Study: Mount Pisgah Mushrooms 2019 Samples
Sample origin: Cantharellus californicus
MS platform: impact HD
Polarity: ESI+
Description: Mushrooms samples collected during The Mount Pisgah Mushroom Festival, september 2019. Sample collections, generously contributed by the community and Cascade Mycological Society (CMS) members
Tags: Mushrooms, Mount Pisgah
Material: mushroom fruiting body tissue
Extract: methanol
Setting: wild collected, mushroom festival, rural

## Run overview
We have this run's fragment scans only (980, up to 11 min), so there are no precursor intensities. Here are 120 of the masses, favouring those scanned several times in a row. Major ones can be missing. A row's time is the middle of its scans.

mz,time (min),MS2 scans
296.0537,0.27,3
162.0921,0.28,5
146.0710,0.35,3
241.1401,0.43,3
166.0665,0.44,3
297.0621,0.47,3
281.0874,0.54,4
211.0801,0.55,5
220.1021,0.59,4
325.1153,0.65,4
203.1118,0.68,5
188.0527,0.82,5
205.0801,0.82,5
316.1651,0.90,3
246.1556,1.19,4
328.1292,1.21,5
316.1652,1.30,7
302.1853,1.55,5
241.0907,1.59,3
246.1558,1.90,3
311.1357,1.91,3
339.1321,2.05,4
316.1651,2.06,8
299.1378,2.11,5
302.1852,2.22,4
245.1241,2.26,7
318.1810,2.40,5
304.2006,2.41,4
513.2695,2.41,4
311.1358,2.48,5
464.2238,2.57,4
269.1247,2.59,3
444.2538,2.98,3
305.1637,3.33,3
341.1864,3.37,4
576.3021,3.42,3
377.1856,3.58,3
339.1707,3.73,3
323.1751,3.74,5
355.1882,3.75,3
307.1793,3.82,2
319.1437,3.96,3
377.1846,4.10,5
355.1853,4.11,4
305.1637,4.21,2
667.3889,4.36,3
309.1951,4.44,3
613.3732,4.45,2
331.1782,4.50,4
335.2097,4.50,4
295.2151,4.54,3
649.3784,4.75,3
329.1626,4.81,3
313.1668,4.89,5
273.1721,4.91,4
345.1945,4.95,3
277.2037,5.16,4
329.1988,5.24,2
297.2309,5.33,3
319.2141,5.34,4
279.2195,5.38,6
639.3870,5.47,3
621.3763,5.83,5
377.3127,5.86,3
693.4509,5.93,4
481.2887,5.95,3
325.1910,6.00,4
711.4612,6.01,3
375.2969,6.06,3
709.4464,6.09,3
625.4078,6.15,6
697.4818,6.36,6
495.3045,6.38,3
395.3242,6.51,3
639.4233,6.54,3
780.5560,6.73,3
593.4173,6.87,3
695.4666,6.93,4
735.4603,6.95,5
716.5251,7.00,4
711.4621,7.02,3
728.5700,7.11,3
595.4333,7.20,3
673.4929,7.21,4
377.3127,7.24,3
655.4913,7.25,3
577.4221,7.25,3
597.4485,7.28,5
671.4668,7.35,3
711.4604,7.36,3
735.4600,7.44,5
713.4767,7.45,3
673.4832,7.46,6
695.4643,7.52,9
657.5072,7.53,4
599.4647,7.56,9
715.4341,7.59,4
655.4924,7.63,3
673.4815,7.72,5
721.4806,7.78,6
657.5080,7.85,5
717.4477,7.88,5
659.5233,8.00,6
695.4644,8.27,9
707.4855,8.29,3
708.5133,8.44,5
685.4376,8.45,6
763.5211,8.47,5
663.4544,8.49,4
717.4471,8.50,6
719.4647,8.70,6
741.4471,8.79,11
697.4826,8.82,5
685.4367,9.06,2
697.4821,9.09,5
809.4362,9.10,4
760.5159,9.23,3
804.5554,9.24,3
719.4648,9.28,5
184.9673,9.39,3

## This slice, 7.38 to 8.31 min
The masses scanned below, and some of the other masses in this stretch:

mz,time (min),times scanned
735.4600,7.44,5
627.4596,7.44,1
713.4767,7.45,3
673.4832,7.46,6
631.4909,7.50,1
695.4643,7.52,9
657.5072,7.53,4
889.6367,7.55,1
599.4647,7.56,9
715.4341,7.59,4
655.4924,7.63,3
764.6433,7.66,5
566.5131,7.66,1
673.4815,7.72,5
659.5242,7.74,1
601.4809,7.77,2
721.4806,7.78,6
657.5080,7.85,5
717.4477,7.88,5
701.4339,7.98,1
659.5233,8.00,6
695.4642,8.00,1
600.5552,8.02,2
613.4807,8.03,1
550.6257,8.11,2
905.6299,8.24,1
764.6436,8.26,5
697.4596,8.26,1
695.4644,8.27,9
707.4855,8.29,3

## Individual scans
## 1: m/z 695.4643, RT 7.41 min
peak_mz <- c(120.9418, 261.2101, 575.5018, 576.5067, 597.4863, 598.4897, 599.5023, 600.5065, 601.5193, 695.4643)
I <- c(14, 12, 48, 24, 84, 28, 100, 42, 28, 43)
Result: Likely the lipid PA 34:2 (C37H69O8P, [M+Na]+). A better scan would help confirm this.
Peaks:
- m/z 695.4643 C37H69NaO8P+ (precursor)
- m/z 599.5023 C37H68NaO4+
- m/z 597.4863 C37H66NaO4+
- m/z 575.5018 C35H68NaO4+

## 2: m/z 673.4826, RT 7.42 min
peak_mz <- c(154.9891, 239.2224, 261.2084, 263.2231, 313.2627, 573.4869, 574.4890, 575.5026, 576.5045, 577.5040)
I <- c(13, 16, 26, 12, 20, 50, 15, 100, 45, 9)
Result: Appears at about the same time as scan 1, and the two masses fit one molecule, C37H69O8P, as [M+Na]+ there and [M+H]+ here. The ion is then C37H70O8P+.
Peaks:
- m/z 575.5026 C37H67O4+
- m/z 573.4869 C37H65O4+
- m/z 263.2231 C14H31O4+
- m/z 154.9891 C6H4O3P+

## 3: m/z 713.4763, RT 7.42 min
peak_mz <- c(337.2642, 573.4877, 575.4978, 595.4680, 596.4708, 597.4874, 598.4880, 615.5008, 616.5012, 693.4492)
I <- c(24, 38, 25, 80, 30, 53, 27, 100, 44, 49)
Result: Best ion formula, uncertain: C37H71NaO9P+. This ion alone may not settle the call.

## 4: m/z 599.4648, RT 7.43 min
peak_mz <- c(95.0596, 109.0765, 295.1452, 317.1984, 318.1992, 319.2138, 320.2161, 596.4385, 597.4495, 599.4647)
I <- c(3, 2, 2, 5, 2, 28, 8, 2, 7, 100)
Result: Fragments with one fitting formula: 109.0765 C6H9N2+, 95.0596 C5H7N2+. No confident formula. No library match.

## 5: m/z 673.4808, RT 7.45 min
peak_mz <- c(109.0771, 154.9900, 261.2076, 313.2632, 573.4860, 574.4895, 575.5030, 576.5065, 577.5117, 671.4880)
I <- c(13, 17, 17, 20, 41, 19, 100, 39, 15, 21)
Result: Elutes with scan 1, and the two masses fit one molecule, C37H69O8P, as [M+Na]+ there and [M+H]+ here. So this ion is probably C37H70O8P+.
Peaks:
- m/z 575.5030 C37H67O4+
- m/z 573.4860 C37H65O4+
- m/z 154.9900 C6H4O3P+

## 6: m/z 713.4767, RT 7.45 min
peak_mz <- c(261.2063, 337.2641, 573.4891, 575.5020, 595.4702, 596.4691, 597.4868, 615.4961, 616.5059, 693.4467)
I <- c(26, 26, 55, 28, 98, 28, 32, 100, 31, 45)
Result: Best ion formula, uncertain: C37H71NaO9P+. This ion alone may not settle the call.
Peaks:
- m/z 615.4961 C37H68NaO5+
- m/z 595.4702 C32H68O7P+
- m/z 575.5020 C35H68NaO4+
- m/z 261.2063 C14H29O4+

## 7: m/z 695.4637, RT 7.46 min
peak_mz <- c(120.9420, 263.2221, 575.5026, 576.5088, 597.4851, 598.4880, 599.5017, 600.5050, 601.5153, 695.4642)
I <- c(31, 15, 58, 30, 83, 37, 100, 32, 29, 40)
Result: Likely the lipid PA 34:2 (C37H69O8P, [M+Na]+).
Peaks:
- m/z 695.4642 C37H69NaO8P+ (precursor)
- m/z 599.5017 C37H68NaO4+
- m/z 597.4851 C37H66NaO4+
- m/z 575.5026 C35H68NaO4+
- m/z 263.2221 C14H31O4+

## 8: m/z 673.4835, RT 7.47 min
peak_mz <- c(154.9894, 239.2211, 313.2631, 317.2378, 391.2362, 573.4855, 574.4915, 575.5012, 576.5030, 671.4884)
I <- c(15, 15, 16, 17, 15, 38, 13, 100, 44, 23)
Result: Appears at about the same time as scan 1, and together they fit one molecule, C37H69O8P, as [M+Na]+ there and [M+H]+ here. The ion is then C37H70O8P+.
Peaks:
- m/z 575.5012 C37H67O4+
- m/z 573.4855 C37H65O4+
- m/z 154.9894 C6H4O3P+

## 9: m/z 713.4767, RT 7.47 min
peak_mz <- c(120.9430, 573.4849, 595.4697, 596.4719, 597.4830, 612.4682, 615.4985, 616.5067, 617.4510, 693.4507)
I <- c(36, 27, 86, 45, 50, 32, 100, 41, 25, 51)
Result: Best ion formula, uncertain: C37H71NaO9P+. This ion alone may not settle the call.

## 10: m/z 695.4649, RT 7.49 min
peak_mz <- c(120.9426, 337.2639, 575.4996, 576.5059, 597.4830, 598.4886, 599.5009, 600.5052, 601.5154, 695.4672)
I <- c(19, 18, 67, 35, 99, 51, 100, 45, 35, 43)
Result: Likely the lipid PA 34:2 (C37H69O8P, [M+Na]+). A better scan would help confirm this.
Peaks:
- m/z 695.4672 C37H69NaO8P+ (precursor)
- m/z 599.5009 C37H68NaO4+
- m/z 597.4830 C37H66NaO4+
- m/z 575.4996 C35H68NaO4+

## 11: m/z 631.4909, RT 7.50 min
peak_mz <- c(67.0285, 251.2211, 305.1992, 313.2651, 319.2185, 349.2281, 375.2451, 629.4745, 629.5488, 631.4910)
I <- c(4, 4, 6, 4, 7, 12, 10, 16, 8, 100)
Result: Fragments with one fitting formula: 67.0285 C3H3N2+. No confident formula. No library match.

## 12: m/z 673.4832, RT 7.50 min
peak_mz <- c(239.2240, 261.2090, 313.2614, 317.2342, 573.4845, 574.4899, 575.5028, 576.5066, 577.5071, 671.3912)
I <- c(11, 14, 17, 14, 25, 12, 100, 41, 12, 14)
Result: Elutes with scan 1, and the two masses fit one molecule, C37H69O8P, as [M+Na]+ there and [M+H]+ here. The ion is then C37H70O8P+.

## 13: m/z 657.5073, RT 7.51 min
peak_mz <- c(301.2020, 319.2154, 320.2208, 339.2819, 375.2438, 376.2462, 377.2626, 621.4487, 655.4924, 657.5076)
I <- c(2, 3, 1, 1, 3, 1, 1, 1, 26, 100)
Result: Best ion formula, uncertain: C39H70NaO6+. The call may need more than this one scan.

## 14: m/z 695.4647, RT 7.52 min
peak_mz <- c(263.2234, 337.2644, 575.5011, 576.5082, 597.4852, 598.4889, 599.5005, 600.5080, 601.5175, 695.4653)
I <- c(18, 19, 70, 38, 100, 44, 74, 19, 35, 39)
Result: Likely the lipid PA 34:2 (C37H69O8P, [M+Na]+). A better scan would help confirm this.
Peaks:
- m/z 695.4653 C37H69NaO8P+ (precursor)
- m/z 599.5005 C37H68NaO4+
- m/z 597.4852 C37H66NaO4+
- m/z 575.5011 C35H68NaO4+

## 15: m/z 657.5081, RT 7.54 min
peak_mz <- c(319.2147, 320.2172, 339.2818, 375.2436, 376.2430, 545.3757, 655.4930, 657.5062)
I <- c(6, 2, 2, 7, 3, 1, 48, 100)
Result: Best ion formula, uncertain: C39H70NaO6+. The call may need more than this one scan.

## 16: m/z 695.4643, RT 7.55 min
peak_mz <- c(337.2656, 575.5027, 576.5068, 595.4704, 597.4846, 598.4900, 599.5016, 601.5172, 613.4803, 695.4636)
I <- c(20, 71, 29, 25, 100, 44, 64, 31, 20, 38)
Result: Likely the lipid PA 34:2 (C37H69O8P, [M+Na]+). A better scan would help confirm this.
Peaks:
- m/z 695.4636 C37H69NaO8P+ (precursor)
- m/z 613.4803 C37H66NaO5+
- m/z 599.5016 C37H68NaO4+
- m/z 597.4846 C37H66NaO4+
- m/z 575.5027 C35H68NaO4+

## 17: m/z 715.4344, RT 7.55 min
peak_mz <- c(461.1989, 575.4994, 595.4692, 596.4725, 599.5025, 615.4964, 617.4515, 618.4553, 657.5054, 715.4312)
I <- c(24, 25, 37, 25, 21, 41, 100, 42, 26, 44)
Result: Best ion formula, uncertain: C39H65NaO8P+. Much of the strong signal is not assigned to this ion.

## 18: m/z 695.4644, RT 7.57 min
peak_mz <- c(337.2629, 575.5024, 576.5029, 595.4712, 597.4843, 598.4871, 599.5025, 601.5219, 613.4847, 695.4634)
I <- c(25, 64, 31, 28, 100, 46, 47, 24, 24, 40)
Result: Likely the lipid PA 34:2 (C37H69O8P, [M+Na]+). A better scan would help confirm this.
Peaks:
- m/z 695.4634 C37H69NaO8P+ (precursor)
- m/z 599.5025 C37H68NaO4+
- m/z 597.4843 C37H66NaO4+
- m/z 575.5024 C35H68NaO4+

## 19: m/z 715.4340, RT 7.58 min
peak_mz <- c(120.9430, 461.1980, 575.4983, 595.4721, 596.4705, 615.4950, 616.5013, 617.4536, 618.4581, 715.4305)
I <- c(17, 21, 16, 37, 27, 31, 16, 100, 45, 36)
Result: Best ion formula, uncertain: C39H65NaO8P+.

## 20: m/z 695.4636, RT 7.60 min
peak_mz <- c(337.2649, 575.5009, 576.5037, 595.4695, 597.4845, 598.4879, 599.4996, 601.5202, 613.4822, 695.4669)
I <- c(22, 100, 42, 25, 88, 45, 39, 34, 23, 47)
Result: Likely the lipid PA 34:2 (C37H69O8P, [M+Na]+). A better scan would help confirm this.
Peaks:
- m/z 695.4669 C37H69NaO8P+ (precursor)
- m/z 613.4822 C37H66NaO5+
- m/z 599.4996 C37H68NaO4+
- m/z 597.4845 C37H66NaO4+
- m/z 575.5009 C35H68NaO4+

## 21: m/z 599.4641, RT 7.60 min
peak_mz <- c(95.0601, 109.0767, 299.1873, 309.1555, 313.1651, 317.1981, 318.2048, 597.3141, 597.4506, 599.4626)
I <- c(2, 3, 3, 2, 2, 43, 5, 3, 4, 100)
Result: Fragments with one fitting formula: 109.0767 C6H9N2+. Ranked ion formulas (unconfirmed): C33H63N2O7+ 0.27. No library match.

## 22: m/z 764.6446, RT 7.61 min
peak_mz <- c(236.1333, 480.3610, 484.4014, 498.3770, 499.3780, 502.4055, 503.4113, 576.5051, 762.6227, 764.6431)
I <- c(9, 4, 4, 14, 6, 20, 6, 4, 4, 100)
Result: No confident formula. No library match.

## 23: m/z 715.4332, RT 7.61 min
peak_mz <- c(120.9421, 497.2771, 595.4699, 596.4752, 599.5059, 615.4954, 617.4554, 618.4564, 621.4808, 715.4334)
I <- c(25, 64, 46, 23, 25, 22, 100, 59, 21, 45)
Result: Best ion formula, uncertain: C39H65NaO8P+.

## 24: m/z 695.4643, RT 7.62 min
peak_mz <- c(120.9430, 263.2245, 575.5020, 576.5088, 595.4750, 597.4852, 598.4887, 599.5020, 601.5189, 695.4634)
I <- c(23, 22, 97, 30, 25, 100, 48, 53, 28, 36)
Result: Likely the lipid PA 34:2 (C37H69O8P, [M+Na]+). A better scan would help confirm this.
Peaks:
- m/z 695.4634 C37H69NaO8P+ (precursor)
- m/z 599.5020 C37H68NaO4+
- m/z 597.4852 C37H66NaO4+
- m/z 575.5020 C35H68NaO4+

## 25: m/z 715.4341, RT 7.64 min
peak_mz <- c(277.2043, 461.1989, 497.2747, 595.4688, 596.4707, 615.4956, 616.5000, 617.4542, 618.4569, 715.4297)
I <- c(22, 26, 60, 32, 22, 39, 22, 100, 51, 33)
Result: Best ion formula, uncertain: C39H65NaO8P+.

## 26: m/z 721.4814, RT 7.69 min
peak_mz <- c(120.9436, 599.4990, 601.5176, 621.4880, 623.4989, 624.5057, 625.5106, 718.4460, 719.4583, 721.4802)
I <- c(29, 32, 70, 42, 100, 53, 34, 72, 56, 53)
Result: Best ion formula, uncertain: C39H71NaO8P+.

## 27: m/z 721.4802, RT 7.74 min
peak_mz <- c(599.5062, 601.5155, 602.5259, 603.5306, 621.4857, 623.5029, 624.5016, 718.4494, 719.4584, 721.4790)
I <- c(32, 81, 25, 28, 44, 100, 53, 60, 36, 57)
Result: Best ion formula, uncertain: C39H71NaO8P+.

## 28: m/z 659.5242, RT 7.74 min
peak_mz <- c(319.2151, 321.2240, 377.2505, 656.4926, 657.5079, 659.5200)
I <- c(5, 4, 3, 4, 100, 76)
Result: Best ion formula, uncertain: C39H72NaO6+. A better scan would help confirm this.

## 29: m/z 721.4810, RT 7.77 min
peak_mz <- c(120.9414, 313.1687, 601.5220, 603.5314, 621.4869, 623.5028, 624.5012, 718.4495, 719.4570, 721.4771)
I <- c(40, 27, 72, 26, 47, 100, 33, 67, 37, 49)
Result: Best ion formula, uncertain: C39H71NaO8P+.

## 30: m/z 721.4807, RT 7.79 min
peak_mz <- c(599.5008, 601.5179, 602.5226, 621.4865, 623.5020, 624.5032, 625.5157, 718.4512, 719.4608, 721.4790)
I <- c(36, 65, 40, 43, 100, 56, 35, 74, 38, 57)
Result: Best ion formula, uncertain: C39H71NaO8P+.

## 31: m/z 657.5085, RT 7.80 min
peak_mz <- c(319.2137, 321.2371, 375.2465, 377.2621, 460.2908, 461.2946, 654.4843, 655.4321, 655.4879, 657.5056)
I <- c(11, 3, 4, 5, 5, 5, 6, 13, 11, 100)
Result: Best ion formula, uncertain: C39H70NaO6+. The call may need more than this one scan.

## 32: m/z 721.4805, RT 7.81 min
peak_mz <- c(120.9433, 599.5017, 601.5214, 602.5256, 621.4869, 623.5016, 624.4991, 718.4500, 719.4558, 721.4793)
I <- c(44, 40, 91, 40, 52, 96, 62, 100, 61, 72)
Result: Best ion formula, uncertain: C39H71NaO8P+.

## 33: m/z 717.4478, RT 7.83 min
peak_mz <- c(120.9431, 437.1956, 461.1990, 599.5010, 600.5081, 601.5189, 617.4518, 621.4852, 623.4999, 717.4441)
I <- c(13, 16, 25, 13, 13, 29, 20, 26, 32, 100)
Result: Best ion formula, uncertain: C39H67NaO8P+. A better scan would help confirm this. Much of the strong signal is not assigned to this ion.

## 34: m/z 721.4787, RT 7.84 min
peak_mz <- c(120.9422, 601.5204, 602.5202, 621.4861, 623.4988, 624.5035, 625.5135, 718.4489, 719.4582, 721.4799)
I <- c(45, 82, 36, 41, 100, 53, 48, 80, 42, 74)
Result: Best ion formula, uncertain: C39H71NaO8P+.

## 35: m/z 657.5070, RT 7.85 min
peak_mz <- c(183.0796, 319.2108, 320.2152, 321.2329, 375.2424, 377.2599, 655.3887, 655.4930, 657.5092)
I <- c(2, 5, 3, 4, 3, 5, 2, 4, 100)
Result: Best ion formula, uncertain: C39H70NaO6+.

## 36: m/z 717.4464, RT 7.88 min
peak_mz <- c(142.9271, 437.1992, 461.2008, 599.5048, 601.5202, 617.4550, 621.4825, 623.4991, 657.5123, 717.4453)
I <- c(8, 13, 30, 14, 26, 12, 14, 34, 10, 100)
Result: Best ion formula, uncertain: C39H67NaO8P+. A better scan would help confirm this. Much of the strong signal is not assigned to this ion.

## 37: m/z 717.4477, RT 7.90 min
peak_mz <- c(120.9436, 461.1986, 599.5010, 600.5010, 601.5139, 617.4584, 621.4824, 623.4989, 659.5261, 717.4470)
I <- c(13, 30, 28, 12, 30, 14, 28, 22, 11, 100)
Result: Best ion formula, uncertain: C39H67NaO8P+. A better scan would help confirm this. Much of the strong signal is not assigned to this ion.

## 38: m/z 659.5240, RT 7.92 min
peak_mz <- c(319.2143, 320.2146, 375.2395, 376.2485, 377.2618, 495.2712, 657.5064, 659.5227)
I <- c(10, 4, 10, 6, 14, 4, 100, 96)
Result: Ion formula C39H72NaO6+; adduct and structure open. A better scan would help confirm this.

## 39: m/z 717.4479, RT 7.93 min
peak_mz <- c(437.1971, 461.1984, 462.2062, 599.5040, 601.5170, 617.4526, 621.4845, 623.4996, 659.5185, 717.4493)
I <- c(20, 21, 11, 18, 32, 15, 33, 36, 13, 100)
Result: Best ion formula, uncertain: C39H67NaO8P+. A better scan would help confirm this. Much of the strong signal is not assigned to this ion.

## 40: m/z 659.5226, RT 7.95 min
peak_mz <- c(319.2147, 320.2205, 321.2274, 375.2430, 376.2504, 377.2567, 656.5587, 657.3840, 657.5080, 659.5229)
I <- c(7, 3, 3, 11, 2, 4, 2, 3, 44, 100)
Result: Ion formula C39H72NaO6+; adduct and structure open. A better scan would help confirm this.

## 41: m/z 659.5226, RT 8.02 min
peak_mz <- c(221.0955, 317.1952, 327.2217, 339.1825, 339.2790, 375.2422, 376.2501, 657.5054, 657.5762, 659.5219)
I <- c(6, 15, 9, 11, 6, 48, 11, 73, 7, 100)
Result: Best ion formula, uncertain: C39H72NaO6+. A better scan would help confirm this.

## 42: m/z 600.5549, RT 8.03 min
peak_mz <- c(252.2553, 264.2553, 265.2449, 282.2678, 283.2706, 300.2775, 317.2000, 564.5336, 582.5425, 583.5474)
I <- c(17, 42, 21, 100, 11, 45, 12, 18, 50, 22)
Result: Losses from the precursor: H2O to 582.5425, 2 H2O to 564.5336. No confident formula. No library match.

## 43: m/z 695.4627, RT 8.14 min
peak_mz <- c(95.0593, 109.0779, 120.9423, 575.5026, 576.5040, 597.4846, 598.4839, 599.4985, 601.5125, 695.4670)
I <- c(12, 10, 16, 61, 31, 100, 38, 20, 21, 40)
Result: Likely the lipid PA 34:2 (C37H69O8P, [M+Na]+).
Peaks:
- m/z 695.4670 C37H69NaO8P+ (precursor)
- m/z 599.4985 C37H68NaO4+
- m/z 597.4846 C37H66NaO4+
- m/z 575.5026 C35H68NaO4+

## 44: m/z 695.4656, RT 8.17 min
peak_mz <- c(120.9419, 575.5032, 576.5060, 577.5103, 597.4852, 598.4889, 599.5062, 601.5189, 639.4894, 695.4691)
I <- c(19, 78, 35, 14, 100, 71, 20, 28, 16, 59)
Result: Losses from the precursor: H3PO4 to 597.4852. No confident formula. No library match.

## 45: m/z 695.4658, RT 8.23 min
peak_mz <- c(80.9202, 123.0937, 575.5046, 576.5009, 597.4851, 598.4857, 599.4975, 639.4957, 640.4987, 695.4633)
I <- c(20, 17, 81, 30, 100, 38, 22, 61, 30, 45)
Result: Ion C37H69NaO8P+, likely [M+Na]+ of C37H69O8P; structure open.

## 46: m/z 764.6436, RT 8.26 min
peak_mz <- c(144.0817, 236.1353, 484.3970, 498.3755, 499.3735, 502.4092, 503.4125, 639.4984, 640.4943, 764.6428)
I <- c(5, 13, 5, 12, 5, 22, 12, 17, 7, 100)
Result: Fragments with one fitting formula: 144.0817 C10H10N+. No confident formula. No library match.

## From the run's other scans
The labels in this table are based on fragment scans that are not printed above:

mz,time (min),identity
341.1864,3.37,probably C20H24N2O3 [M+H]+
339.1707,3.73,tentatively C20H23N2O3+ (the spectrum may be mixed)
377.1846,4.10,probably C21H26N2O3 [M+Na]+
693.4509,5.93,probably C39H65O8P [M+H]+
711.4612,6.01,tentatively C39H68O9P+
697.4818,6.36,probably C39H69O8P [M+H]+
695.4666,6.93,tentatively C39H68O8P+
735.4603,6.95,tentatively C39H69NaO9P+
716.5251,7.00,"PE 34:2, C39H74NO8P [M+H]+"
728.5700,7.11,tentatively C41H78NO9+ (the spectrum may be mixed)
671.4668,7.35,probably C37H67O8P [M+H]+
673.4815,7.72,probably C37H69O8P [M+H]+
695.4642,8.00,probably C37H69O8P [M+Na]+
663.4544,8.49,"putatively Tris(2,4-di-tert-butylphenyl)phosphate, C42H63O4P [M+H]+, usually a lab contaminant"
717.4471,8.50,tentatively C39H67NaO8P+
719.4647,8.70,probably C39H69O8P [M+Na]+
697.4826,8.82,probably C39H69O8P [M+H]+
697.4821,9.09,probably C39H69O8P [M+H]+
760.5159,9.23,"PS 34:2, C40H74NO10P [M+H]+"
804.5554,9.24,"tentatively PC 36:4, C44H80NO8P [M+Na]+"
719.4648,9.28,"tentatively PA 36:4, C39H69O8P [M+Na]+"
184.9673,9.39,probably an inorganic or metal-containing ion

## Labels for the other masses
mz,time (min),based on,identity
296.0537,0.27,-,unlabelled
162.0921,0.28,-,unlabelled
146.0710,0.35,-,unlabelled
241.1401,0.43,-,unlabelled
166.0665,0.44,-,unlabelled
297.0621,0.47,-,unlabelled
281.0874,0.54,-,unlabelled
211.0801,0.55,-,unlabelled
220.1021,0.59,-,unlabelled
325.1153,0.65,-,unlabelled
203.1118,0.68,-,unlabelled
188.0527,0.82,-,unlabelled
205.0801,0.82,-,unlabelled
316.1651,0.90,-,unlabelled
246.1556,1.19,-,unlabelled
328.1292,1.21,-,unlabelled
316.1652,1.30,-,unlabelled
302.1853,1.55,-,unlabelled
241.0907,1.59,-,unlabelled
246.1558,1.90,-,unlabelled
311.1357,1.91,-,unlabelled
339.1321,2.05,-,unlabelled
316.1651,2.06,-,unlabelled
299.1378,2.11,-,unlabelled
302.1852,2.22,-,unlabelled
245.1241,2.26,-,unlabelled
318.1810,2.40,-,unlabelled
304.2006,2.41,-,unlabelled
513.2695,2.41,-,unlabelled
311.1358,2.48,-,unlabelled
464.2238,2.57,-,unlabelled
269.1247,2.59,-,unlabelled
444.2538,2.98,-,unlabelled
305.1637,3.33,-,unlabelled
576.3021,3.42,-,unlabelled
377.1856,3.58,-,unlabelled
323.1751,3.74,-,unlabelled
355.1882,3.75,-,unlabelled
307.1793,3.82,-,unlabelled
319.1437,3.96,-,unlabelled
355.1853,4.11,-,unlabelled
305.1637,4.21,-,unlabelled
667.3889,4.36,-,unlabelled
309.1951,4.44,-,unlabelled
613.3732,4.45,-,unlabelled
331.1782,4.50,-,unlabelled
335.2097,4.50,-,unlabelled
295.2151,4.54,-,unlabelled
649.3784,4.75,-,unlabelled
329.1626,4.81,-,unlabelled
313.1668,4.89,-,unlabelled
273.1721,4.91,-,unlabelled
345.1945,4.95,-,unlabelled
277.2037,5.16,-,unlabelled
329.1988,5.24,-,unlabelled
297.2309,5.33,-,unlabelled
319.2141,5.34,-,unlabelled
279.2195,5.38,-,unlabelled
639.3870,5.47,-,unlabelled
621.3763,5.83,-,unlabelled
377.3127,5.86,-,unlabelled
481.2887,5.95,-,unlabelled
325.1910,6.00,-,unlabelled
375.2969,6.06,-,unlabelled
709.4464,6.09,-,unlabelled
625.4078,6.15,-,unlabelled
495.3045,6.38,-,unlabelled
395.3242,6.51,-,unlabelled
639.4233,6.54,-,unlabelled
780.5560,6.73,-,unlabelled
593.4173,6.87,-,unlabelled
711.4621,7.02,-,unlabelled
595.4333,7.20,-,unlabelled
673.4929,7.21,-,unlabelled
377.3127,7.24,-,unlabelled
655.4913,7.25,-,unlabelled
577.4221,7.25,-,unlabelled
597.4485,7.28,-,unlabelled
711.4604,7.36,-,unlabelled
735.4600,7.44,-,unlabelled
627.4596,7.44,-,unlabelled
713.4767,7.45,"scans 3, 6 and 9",tentatively C37H71NaO9P+
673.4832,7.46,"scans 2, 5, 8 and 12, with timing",probably [M+H]+ of the molecule that gives 695.4643 (likely PA 34:2)
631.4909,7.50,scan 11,unlabelled
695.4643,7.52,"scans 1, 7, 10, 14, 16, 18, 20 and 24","likely PA 34:2, C37H69O8P [M+Na]+"
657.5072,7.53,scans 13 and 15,tentatively C39H70NaO6+
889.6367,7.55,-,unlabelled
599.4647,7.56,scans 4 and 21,unlabelled
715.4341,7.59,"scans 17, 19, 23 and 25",tentatively C39H65NaO8P+ (the spectrum may be mixed)
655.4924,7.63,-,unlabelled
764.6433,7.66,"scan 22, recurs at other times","unlabelled (perhaps background, or a peak's tail)"
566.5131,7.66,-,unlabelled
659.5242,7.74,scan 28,tentatively C39H72NaO6+
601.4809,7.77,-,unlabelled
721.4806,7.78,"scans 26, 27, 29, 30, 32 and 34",tentatively C39H71NaO8P+
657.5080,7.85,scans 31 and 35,tentatively C39H70NaO6+
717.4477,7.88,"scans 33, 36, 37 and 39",tentatively C39H67NaO8P+ (the spectrum may be mixed)
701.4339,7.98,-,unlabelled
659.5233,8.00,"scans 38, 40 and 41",probably C39H72NaO6+
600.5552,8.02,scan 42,unlabelled
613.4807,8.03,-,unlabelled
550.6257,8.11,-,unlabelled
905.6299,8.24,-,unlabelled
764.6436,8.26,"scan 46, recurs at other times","unlabelled (perhaps background, or a peak's tail)"
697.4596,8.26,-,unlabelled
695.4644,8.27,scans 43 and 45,"likely PA 34:2, C37H69O8P [M+Na]+"
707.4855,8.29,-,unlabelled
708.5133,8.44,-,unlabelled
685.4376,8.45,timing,"probably [M+Na]+ of the molecule that gives 663.4544 (putatively Tris(2,4-di-tert-butylphenyl)phosphate), usually a lab contaminant"
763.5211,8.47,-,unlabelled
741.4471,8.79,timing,probably [M+2Na-H]+ of the molecule that gives 697.4826 (C39H69O8P)
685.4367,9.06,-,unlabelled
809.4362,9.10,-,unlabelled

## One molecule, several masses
- At 7.52 min, 2 masses probably come from one molecule, likely PA 34:2 (C37H69O8P): 695.4643 [M+Na]+ and 673.4832 [M+H]+.
- At 8.49 min, 2 masses probably come from one molecule, putatively Tris(2,4-di-tert-butylphenyl)phosphate (C42H63O4P), usually a lab contaminant: 663.4544 [M+H]+ and 685.4376 [M+Na]+.
- At 8.82 min, 2 masses probably come from one molecule, C39H69O8P: 697.4826 [M+H]+ and 741.4471 [M+2Na-H]+.